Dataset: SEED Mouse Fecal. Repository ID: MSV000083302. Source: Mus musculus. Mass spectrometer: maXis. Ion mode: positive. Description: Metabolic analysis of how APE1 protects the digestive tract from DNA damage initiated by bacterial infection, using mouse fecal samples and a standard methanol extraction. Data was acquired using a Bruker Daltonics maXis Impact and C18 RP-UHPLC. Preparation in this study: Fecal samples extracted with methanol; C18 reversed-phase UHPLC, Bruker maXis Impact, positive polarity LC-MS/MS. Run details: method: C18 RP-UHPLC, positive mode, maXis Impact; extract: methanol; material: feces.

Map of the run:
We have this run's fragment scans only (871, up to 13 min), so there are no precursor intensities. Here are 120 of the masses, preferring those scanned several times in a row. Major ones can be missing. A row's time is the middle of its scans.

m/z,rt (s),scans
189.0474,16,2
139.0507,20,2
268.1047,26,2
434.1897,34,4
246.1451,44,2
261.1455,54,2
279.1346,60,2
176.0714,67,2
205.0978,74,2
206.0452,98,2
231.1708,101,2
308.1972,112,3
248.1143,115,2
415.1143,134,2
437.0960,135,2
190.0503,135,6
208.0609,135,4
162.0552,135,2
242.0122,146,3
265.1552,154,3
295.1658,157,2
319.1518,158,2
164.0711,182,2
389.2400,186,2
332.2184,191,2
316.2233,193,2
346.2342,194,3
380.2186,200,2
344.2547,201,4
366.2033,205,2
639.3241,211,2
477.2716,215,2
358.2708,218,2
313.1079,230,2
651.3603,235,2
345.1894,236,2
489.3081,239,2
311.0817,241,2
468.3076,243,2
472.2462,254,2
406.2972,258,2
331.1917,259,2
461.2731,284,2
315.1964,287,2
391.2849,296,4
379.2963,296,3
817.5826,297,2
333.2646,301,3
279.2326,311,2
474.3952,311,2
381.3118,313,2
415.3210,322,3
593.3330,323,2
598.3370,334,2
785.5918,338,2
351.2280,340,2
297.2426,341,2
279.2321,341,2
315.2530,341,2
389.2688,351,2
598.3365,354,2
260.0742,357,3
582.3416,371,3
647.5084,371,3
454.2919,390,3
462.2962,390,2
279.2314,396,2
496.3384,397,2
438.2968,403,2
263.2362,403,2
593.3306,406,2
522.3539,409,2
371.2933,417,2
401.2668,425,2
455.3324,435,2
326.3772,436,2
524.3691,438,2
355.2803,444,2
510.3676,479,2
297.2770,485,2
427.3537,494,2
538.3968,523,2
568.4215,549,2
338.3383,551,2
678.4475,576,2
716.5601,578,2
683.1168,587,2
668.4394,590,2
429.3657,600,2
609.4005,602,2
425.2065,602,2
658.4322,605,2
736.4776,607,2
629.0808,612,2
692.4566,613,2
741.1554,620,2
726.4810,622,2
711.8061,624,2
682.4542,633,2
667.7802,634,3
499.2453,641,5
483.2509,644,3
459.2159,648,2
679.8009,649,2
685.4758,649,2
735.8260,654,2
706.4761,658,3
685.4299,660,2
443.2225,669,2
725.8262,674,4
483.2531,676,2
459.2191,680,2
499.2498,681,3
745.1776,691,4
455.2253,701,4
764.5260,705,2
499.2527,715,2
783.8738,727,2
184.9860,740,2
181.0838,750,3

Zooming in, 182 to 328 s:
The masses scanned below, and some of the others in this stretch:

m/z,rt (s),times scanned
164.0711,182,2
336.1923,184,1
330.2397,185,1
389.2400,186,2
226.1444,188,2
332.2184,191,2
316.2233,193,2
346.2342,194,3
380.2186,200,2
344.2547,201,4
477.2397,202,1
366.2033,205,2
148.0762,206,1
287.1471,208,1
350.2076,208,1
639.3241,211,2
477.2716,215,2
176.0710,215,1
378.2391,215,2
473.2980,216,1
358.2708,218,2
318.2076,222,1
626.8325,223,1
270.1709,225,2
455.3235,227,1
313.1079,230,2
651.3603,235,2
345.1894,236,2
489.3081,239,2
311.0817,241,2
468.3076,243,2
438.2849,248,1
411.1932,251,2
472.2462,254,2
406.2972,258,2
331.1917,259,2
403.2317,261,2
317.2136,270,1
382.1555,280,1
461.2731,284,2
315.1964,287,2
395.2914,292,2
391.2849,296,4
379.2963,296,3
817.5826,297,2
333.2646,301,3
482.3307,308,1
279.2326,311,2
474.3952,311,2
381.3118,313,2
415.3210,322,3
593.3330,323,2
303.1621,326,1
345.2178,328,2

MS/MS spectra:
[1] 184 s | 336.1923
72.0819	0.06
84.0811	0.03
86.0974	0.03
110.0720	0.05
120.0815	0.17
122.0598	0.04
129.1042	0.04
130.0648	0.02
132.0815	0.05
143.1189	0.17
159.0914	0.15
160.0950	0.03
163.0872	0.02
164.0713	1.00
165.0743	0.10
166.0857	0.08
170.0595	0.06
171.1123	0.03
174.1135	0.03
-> Best ion formula, uncertain: C17H26N3O4+. (p = 0.53).
Peaks:
  72.0819 C4H10N+
  110.0720 C5H8N3+
  120.0815 C8H10N+
  122.0598 C7H8NO+
  132.0815 C9H10N+
  143.1189 C7H15N2O+
  159.0914 C10H11N2+
  164.0713 C9H10NO2+
  166.0857 C9H12NO2+
  170.0595 C11H8NO+

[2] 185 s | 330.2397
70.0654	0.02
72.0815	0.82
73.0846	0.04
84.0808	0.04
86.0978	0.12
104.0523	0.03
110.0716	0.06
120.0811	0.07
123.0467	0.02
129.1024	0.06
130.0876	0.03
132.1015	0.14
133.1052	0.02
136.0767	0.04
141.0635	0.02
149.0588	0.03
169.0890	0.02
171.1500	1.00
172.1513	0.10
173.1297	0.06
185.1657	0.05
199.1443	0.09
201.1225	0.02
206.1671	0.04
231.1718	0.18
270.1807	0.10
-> Likely formula C16H31N3O4 ([M+H]+, ion C16H32N3O4+). (p = 0.94).
Possible structures for C16H31N3O4 [M+H]+ (probability):
  Val-Val-Leu, CC(C)CC(NC(=O)C(NC(=O)C(N)C(C)C)C(C)C)C(=O)O 0.29
  Val-Val-Ile, CCC(C)C(NC(=O)C(NC(=O)C(N)C(C)C)C(C)C)C(=O)O 0.18
  none of these 0.53
Peaks:
  72.0815 C4H10N+
  86.0978 C5H12N+
  110.0716 C5H8N3+
  120.0811 C8H10N+
  129.1024 C6H13N2O+
  132.1015 C6H14NO2+
  171.1500 C9H19N2O+
  173.1297 C8H17N2O2+
  185.1657 C10H21N2O+
  199.1443 C10H19N2O2+
  231.1718 C11H23N2O3+ (loss of C5H9NO)
  270.1807 C13H24N3O3+ (loss of C3H8O)

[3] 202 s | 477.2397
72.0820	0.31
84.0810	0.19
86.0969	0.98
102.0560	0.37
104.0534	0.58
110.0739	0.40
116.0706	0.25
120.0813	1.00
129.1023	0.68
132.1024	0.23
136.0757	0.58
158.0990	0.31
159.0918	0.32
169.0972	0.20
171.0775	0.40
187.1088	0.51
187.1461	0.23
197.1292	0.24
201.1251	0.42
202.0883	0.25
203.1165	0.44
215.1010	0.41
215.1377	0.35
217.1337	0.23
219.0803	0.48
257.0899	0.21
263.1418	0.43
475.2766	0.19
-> Likely formula C20H36N4O7S ([M+H]+, ion C20H37N4O7S+). This scan alone may not settle the call. (p = 0.90).
Peaks:
  72.0820 C4H10N+
  84.0810 C5H10N+
  86.0969 C5H12N+
  102.0560 C4H8NO2+
  104.0534 C4H10NS+
  116.0706 C5H10NO2+
  120.0813 C8H10N+
  129.1023 C6H13N2O+
  132.1024 C6H14NO2+
  136.0757 C8H10NO+
  158.0990 C8H16NS+
  159.0918 C10H11N2+
  169.0972 C8H13N2O2+
  171.0775 C7H11N2O3+
  187.1088 C8H15N2O3+
  187.1461 C9H19N2O2+
  197.1292 C10H17N2O2+
  201.1251 C9H17N2O3+
  215.1377 C10H19N2O3+
  217.1337 C13H17N2O+

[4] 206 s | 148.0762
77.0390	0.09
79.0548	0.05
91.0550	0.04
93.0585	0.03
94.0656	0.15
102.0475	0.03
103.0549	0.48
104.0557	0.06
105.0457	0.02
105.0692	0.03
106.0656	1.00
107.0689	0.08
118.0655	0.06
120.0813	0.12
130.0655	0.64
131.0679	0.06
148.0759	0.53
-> Likely O=C1CCc2ccccc2N1 (C9H9NO, [M+H]+). (p = 0.73).
Possible structures for C9H9NO [M+H]+ (probability):
  O=C1CCc2ccccc2N1 0.73
  1,4-dihydroquinolin-3-ol, OC1=CNc2ccccc2C1 0.05
  none of these 0.22
Peaks:
  77.0390 C6H5+ phenyl
  79.0548 C6H7+ (loss of C3H3NO)
  94.0656 C6H8N+ (loss of C3H2O)
  103.0549 C8H7+ (loss of CH3NO)
  106.0656 C7H8N+ (loss of C2H2O)
  118.0655 C8H8N+ (loss of CH2O)
  120.0813 C8H10N+ (loss of CO)
  130.0655 C9H8N+ (loss of H2O)
  148.0759 C9H10NO+ precursor

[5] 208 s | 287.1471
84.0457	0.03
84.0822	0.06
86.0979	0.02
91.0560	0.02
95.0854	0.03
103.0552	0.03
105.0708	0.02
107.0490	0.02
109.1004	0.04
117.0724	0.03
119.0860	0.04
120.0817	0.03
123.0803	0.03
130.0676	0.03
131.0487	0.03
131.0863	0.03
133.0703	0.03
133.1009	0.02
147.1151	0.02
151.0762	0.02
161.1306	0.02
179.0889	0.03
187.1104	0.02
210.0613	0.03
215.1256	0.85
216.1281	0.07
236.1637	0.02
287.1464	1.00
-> Best ion formula, uncertain: C12H24NaO6+. This scan alone may not settle the call. (p = 0.88).
Peaks:
  119.0860 C9H11+
  123.0803 C8H11O+
  215.1256 C9H20NaO4+ (loss of C3H4O2)
  287.1464 C12H24NaO6+ precursor

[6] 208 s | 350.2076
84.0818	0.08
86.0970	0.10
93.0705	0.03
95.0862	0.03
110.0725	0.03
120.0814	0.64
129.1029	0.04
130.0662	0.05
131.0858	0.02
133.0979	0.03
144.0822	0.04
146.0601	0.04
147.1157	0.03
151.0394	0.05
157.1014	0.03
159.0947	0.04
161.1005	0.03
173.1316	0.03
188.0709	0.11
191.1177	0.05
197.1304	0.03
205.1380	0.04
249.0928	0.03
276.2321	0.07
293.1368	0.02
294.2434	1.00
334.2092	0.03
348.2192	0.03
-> Likely formula C18H27N3O4 ([M+H]+, ion C18H28N3O4+). Much of the strong signal is not assigned to this ion.

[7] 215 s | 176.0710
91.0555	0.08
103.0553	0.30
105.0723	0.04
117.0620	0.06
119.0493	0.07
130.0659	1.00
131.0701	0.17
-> Likely Indole-3-acetic acid, O=C(O)Cc1c[nH]c2ccccc12 (C10H9NO2, [M+H]+). (p = 0.70). Class: Indoles and derivatives.
Possible structures for C10H9NO2 [M+H]+ (probability):
  Indole-3-acetic acid, O=C(O)Cc1c[nH]c2ccccc12 0.70
  none of these 0.30
Peaks:
  91.0555 C7H7+ (loss of C3H3NO2)
  103.0553 C8H7+ (loss of C2H3NO2)
  119.0493 C8H7O+ (loss of C2H3NO)
  130.0659 C9H8N+ indolylmethyl (quinolinium)

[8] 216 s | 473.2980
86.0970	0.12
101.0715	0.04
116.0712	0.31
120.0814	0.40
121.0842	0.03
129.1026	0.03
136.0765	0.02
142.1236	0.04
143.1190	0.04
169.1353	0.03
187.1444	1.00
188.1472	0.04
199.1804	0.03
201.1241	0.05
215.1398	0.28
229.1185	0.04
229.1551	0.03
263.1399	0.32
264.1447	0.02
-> Likely formula C22H40N4O7 ([M+H]+, ion C22H41N4O7+). This scan alone may not settle the call. (p = 0.86).
Peaks:
  86.0970 C5H12N+
  101.0715 C4H9N2O+
  116.0712 C5H10NO2+
  120.0814 C8H10N+
  142.1236 C8H16NO+
  187.1444 C9H19N2O2+
  201.1241 C9H17N2O3+
  215.1398 C10H19N2O3+

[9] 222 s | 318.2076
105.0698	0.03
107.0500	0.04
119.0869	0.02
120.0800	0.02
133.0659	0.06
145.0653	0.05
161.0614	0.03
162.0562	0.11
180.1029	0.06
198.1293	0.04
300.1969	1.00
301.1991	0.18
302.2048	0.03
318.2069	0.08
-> Best ion formula, uncertain: C19H28NO3+. This scan alone may not settle the call. (p = 0.78).
Peaks:
  133.0659 C9H9O+
  145.0653 C10H9O+
  162.0562 C9H8NO2+
  180.1029 C10H14NO2+
  300.1969 C19H26NO2+ (loss of H2O)
  318.2069 C19H28NO3+ precursor

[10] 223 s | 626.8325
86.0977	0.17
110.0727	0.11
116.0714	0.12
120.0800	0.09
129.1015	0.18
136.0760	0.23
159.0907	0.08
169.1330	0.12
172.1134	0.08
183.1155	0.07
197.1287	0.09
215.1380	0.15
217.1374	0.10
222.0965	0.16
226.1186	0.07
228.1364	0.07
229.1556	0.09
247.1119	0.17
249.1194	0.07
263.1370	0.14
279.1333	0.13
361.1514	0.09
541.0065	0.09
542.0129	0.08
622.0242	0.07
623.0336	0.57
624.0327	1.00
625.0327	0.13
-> Low-mass fragments fit 116.0714 C5H10NO2+, 86.0977 C5H12N+. Often a marker: 86.0977 (leucine or isoleucine immonium); isomers are possible.

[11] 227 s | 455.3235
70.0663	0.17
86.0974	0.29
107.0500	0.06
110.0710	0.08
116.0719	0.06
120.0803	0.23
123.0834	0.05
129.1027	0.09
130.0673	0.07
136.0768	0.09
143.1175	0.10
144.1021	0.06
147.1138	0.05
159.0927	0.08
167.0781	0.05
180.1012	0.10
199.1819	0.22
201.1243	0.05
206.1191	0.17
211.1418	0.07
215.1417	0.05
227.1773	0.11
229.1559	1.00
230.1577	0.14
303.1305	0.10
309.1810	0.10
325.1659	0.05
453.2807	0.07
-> Likely formula C23H42N4O5 ([M+H]+, ion C23H43N4O5+). (p = 0.84). Class: Polypeptides. This scan alone may not settle the call.
Peaks:
  70.0663 C4H8N+
  86.0974 C5H12N+
  107.0500 C7H7O+
  110.0710 C5H8N3+
  116.0719 C5H10NO2+
  120.0803 C8H10N+
  129.1027 C6H13N2O+
  130.0673 C9H8N+
  136.0768 C8H10NO+
  143.1175 C7H15N2O+
  144.1021 C7H14NO2+
  147.1138 C6H15N2O2+
  159.0927 C10H11N2+
  180.1012 C10H14NO2+
  199.1819 C11H23N2O+
  201.1243 C9H17N2O3+
  206.1191 C12H16NO2+
  211.1418 C6H19N4O4+
  229.1559 C11H21N2O3+
  309.1810 C16H25N2O4+

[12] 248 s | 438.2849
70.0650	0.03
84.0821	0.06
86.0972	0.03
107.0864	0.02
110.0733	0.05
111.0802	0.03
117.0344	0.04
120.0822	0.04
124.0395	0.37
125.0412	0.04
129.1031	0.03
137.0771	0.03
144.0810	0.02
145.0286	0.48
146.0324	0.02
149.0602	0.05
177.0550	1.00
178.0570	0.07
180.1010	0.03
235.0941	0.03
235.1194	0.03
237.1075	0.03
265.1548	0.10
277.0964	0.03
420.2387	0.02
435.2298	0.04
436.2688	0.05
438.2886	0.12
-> Best ion formula, uncertain: C24H40NO6+. (p = 0.85). Class: Cinnamic acids and derivatives.
Peaks:
  117.0344 C8H5O+
  145.0286 C9H5O2+
  149.0602 C9H9O2+
  177.0550 C10H9O3+
  438.2886 C24H40NO6+ precursor

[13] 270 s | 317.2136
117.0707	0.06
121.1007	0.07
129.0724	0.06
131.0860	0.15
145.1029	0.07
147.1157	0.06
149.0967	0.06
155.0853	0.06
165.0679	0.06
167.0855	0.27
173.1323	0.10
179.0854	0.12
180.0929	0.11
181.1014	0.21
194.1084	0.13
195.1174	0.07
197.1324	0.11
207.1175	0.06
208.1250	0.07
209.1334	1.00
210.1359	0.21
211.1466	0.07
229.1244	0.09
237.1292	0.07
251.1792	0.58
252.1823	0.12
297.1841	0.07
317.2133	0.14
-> Best ion formula, uncertain: C20H29O3+. Much of the strong signal is not assigned to this ion.

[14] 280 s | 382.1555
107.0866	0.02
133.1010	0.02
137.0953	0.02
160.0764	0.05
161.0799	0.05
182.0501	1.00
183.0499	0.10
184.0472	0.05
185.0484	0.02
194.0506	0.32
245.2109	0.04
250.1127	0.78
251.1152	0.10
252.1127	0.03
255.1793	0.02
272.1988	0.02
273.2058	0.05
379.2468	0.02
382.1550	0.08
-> [M+H]+ of C16H23N5O4S; best candidate, uncertain: CSc1nc(NCC=C(C)C)c2ncn(C3OC(CO)C(O)C3O)c2n1. (p = 0.68). Class: Purine nucleosides. This scan alone may not settle the call.
Possible structures for C16H23N5O4S [M+H]+ (probability):
  CSc1nc(NCC=C(C)C)c2ncn(C3OC(CO)C(O)C3O)c2n1 0.68
  none of these 0.32
Peaks:
  160.0764 C10H10NO+
  184.0472 C5H6N5O3+
  250.1127 C11H16N5S+
  382.1550 C16H24N5O4S+ precursor

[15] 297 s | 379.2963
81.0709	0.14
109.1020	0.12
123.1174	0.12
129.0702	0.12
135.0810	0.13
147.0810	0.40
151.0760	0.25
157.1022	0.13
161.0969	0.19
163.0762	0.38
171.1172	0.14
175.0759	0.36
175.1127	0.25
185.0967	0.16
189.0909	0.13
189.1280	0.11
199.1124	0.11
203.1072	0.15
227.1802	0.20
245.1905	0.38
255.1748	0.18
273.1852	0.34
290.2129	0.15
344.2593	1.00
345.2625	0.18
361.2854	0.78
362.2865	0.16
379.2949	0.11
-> Best ion formula, uncertain: C22H39N2O3+. (p = 0.54).
Peaks:
  81.0709 C6H9+
  109.1020 C8H13+
  123.1174 C9H15+
  129.0702 C10H9+
  135.0810 C9H11O+
  147.0810 C10H11O+
  151.0760 C9H11O2+
  157.1022 C12H13+
  161.0969 C11H13O+
  163.0762 C10H11O2+
  171.1172 C13H15+
  175.0759 C11H11O2+
  175.1127 C12H15O+
  185.0967 C13H13O+
  189.0909 C12H13O2+
  189.1280 C13H17O+
  199.1124 C14H15O+
  203.1072 C13H15O2+
  245.1905 C17H25O+
  290.2129 C18H28NO2+ (loss of C4H11NO)
  344.2593 C22H34NO2+ (loss of H2O + NH3)
  361.2854 C22H37N2O2+ (loss of H2O)
  379.2949 C22H39N2O3+ precursor

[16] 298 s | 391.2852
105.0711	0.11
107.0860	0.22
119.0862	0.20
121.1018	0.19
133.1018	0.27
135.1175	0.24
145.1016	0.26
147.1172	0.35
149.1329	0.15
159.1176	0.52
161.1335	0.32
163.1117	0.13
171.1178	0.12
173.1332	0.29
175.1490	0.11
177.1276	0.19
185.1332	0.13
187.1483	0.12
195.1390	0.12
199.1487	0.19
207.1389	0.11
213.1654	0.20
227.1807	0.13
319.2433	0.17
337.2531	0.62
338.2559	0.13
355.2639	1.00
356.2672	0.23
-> Likely formula C24H38O4 ([M+H]+, ion C24H39O4+). (p = 0.73). Class: Steroids and steroid derivatives. This scan alone may not settle the call.
Possible structures (probability):
  CC(CCC(=O)O)C1CCC2C3CC(=O)C4CC(O)CCC4(C)C3CCC12C as [M+H]+ 0.14
  3beta,7beta-Dihydroxychol-5-en-24-oic Acid, CC(CCC(=O)O)C1CCC2C3C(O)C=C4CC(O)CCC4(C)C3CCC12C as [M+H]+ 0.06
  Muricholic acid, CC(CCC(=O)O)C1CCC2C3C(O)C(O)C4CC(O)CCC4(C)C3CCC12C as [M+H-H2O]+ 0.04
  12alpha-hydroxy-3-oxo-5beta-cholan-24-oate, CC(CCC(=O)O)C1CCC2C3CCC4CC(=O)CCC4(C)C3CC(O)C12C as [M+H]+ 0.03
  none of these 0.73
Peaks:
  105.0711 C8H9+
  107.0860 C8H11+
  119.0862 C9H11+
  121.1018 C9H13+
  133.1018 C10H13+
  135.1175 C10H15+
  145.1016 C11H13+
  147.1172 C11H15+
  149.1329 C11H17+
  159.1176 C12H15+
  161.1335 C12H17+
  163.1117 C11H15O+
  171.1178 C13H15+
  173.1332 C13H17+
  175.1490 C13H19+
  177.1276 C12H17O+
  185.1332 C14H17+
  187.1483 C14H19+
  195.1390 C12H19O2+
  199.1487 C15H19+
  207.1389 C13H19O2+
  213.1654 C16H21+
  227.1807 C17H23+
  319.2433 C24H31+
  337.2531 C24H33O+ (loss of 3 H2O)
  355.2639 C24H35O2+ (loss of 2 H2O)

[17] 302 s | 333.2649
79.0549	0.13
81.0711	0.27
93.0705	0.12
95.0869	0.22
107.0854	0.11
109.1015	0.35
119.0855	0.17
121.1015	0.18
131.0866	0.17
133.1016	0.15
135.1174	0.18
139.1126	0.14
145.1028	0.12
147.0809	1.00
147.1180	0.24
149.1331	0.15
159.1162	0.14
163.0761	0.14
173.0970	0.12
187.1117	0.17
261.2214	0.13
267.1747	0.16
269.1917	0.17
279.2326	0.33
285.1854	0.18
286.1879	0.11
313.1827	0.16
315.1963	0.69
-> Likely formula C18H36O5 ([M+H]+, ion C18H37O5+). (p = 0.87). Class: Fatty Acyls. This scan alone may not settle the call.
Peaks:
  79.0549 C6H7+
  81.0711 C6H9+
  93.0705 C7H9+
  95.0869 C7H11+
  107.0854 C8H11+
  109.1015 C8H13+
  119.0855 C9H11+
  121.1015 C9H13+
  131.0866 C10H11+
  133.1016 C10H13+
  135.1174 C10H15+
  139.1126 C9H15O+
  145.1028 C11H13+
  147.0809 C10H11O+
  147.1180 C11H15+
  149.1331 C11H17+
  159.1162 C12H15+
  261.2214 C18H29O+
  279.2326 C18H31O2+ (loss of 3 H2O)

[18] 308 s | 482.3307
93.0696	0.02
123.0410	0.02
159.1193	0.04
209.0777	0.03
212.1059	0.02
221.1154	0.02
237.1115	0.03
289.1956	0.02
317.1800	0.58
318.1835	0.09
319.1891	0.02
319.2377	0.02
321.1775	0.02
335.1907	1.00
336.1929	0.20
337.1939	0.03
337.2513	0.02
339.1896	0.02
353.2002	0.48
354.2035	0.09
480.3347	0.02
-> Likely formula C27H47NO4S ([M+H]+, ion C27H48NO4S+). (p = 0.72).
Possible structures for C27H47NO4S [M+H]+ (probability):
  CSCCNC(=O)CCC(C)C1CCC2C3C(O)C(O)C4CC(O)CCC4(C)C3CCC12C 0.40
  CSCCNC(=O)CCC(C)C1CCC2C3C(O)CC4CC(O)CCC4(C)C3CC(O)C12C 0.22
  none of these 0.38
Peaks:
  317.1800 C16H29O4S+

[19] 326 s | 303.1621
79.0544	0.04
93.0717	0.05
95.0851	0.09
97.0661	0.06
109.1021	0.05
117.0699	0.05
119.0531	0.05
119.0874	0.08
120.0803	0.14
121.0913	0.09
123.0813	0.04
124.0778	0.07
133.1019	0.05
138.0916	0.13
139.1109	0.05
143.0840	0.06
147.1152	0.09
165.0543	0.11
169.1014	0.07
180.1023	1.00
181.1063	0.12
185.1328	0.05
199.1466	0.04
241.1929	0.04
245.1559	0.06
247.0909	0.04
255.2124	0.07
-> Low-mass fragments fit 124.0778 C7H10NO+, 93.0717 C7H9+.

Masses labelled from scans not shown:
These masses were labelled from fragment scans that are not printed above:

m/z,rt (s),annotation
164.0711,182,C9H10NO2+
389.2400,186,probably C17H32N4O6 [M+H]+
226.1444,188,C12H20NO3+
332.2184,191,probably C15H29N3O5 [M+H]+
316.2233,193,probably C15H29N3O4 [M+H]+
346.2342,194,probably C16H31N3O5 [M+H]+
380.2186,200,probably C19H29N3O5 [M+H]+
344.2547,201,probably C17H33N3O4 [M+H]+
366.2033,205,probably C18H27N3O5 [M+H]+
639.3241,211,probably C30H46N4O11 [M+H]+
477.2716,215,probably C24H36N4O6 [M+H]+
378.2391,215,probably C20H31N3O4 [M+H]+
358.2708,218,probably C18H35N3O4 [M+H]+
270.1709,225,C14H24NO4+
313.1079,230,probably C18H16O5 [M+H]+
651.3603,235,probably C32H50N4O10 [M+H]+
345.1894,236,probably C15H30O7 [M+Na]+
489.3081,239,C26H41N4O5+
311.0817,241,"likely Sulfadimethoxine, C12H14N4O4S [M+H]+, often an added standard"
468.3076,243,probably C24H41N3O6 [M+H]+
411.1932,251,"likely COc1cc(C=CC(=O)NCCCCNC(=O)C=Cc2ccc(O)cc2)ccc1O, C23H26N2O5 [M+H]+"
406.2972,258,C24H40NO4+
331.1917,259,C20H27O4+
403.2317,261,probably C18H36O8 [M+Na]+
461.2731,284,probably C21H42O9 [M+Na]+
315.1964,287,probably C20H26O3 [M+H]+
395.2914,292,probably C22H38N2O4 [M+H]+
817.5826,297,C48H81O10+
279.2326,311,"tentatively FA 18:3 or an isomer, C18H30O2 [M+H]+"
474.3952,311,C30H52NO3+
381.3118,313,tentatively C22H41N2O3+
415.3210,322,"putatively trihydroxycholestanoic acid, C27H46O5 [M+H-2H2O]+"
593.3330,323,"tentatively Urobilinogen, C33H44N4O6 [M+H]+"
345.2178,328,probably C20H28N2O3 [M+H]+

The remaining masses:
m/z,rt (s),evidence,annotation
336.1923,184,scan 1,tentatively C17H26N3O4+
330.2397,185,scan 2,probably C16H31N3O4 [M+H]+
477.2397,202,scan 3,probably C20H36N4O7S [M+H]+
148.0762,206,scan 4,"likely O=C1CCc2ccccc2N1, C9H9NO [M+H]+"
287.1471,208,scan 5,tentatively C12H24NaO6+
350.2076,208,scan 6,probably C18H27N3O4 [M+H]+ (the spectrum may be mixed)
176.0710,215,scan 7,"likely Indole-3-acetic acid, C10H9NO2 [M+H]+"
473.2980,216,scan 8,probably C22H40N4O7 [M+H]+
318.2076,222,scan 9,tentatively C19H28NO3+
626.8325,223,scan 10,unknown
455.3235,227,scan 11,probably C23H42N4O5 [M+H]+
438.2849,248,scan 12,tentatively C24H40NO6+
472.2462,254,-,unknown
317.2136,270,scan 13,tentatively C20H29O3+ (the spectrum may be mixed)
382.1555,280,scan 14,"tentatively CSc1nc(NCC=C(C)C)c2ncn(C3OC(CO)C(O)C3O)c2n1, C16H23N5O4S [M+H]+"
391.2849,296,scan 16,probably C24H38O4 [M+H]+
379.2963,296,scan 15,tentatively C22H39N2O3+
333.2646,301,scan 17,probably C18H36O5 [M+H]+
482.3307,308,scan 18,probably C27H47NO4S [M+H]+
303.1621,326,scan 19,unknown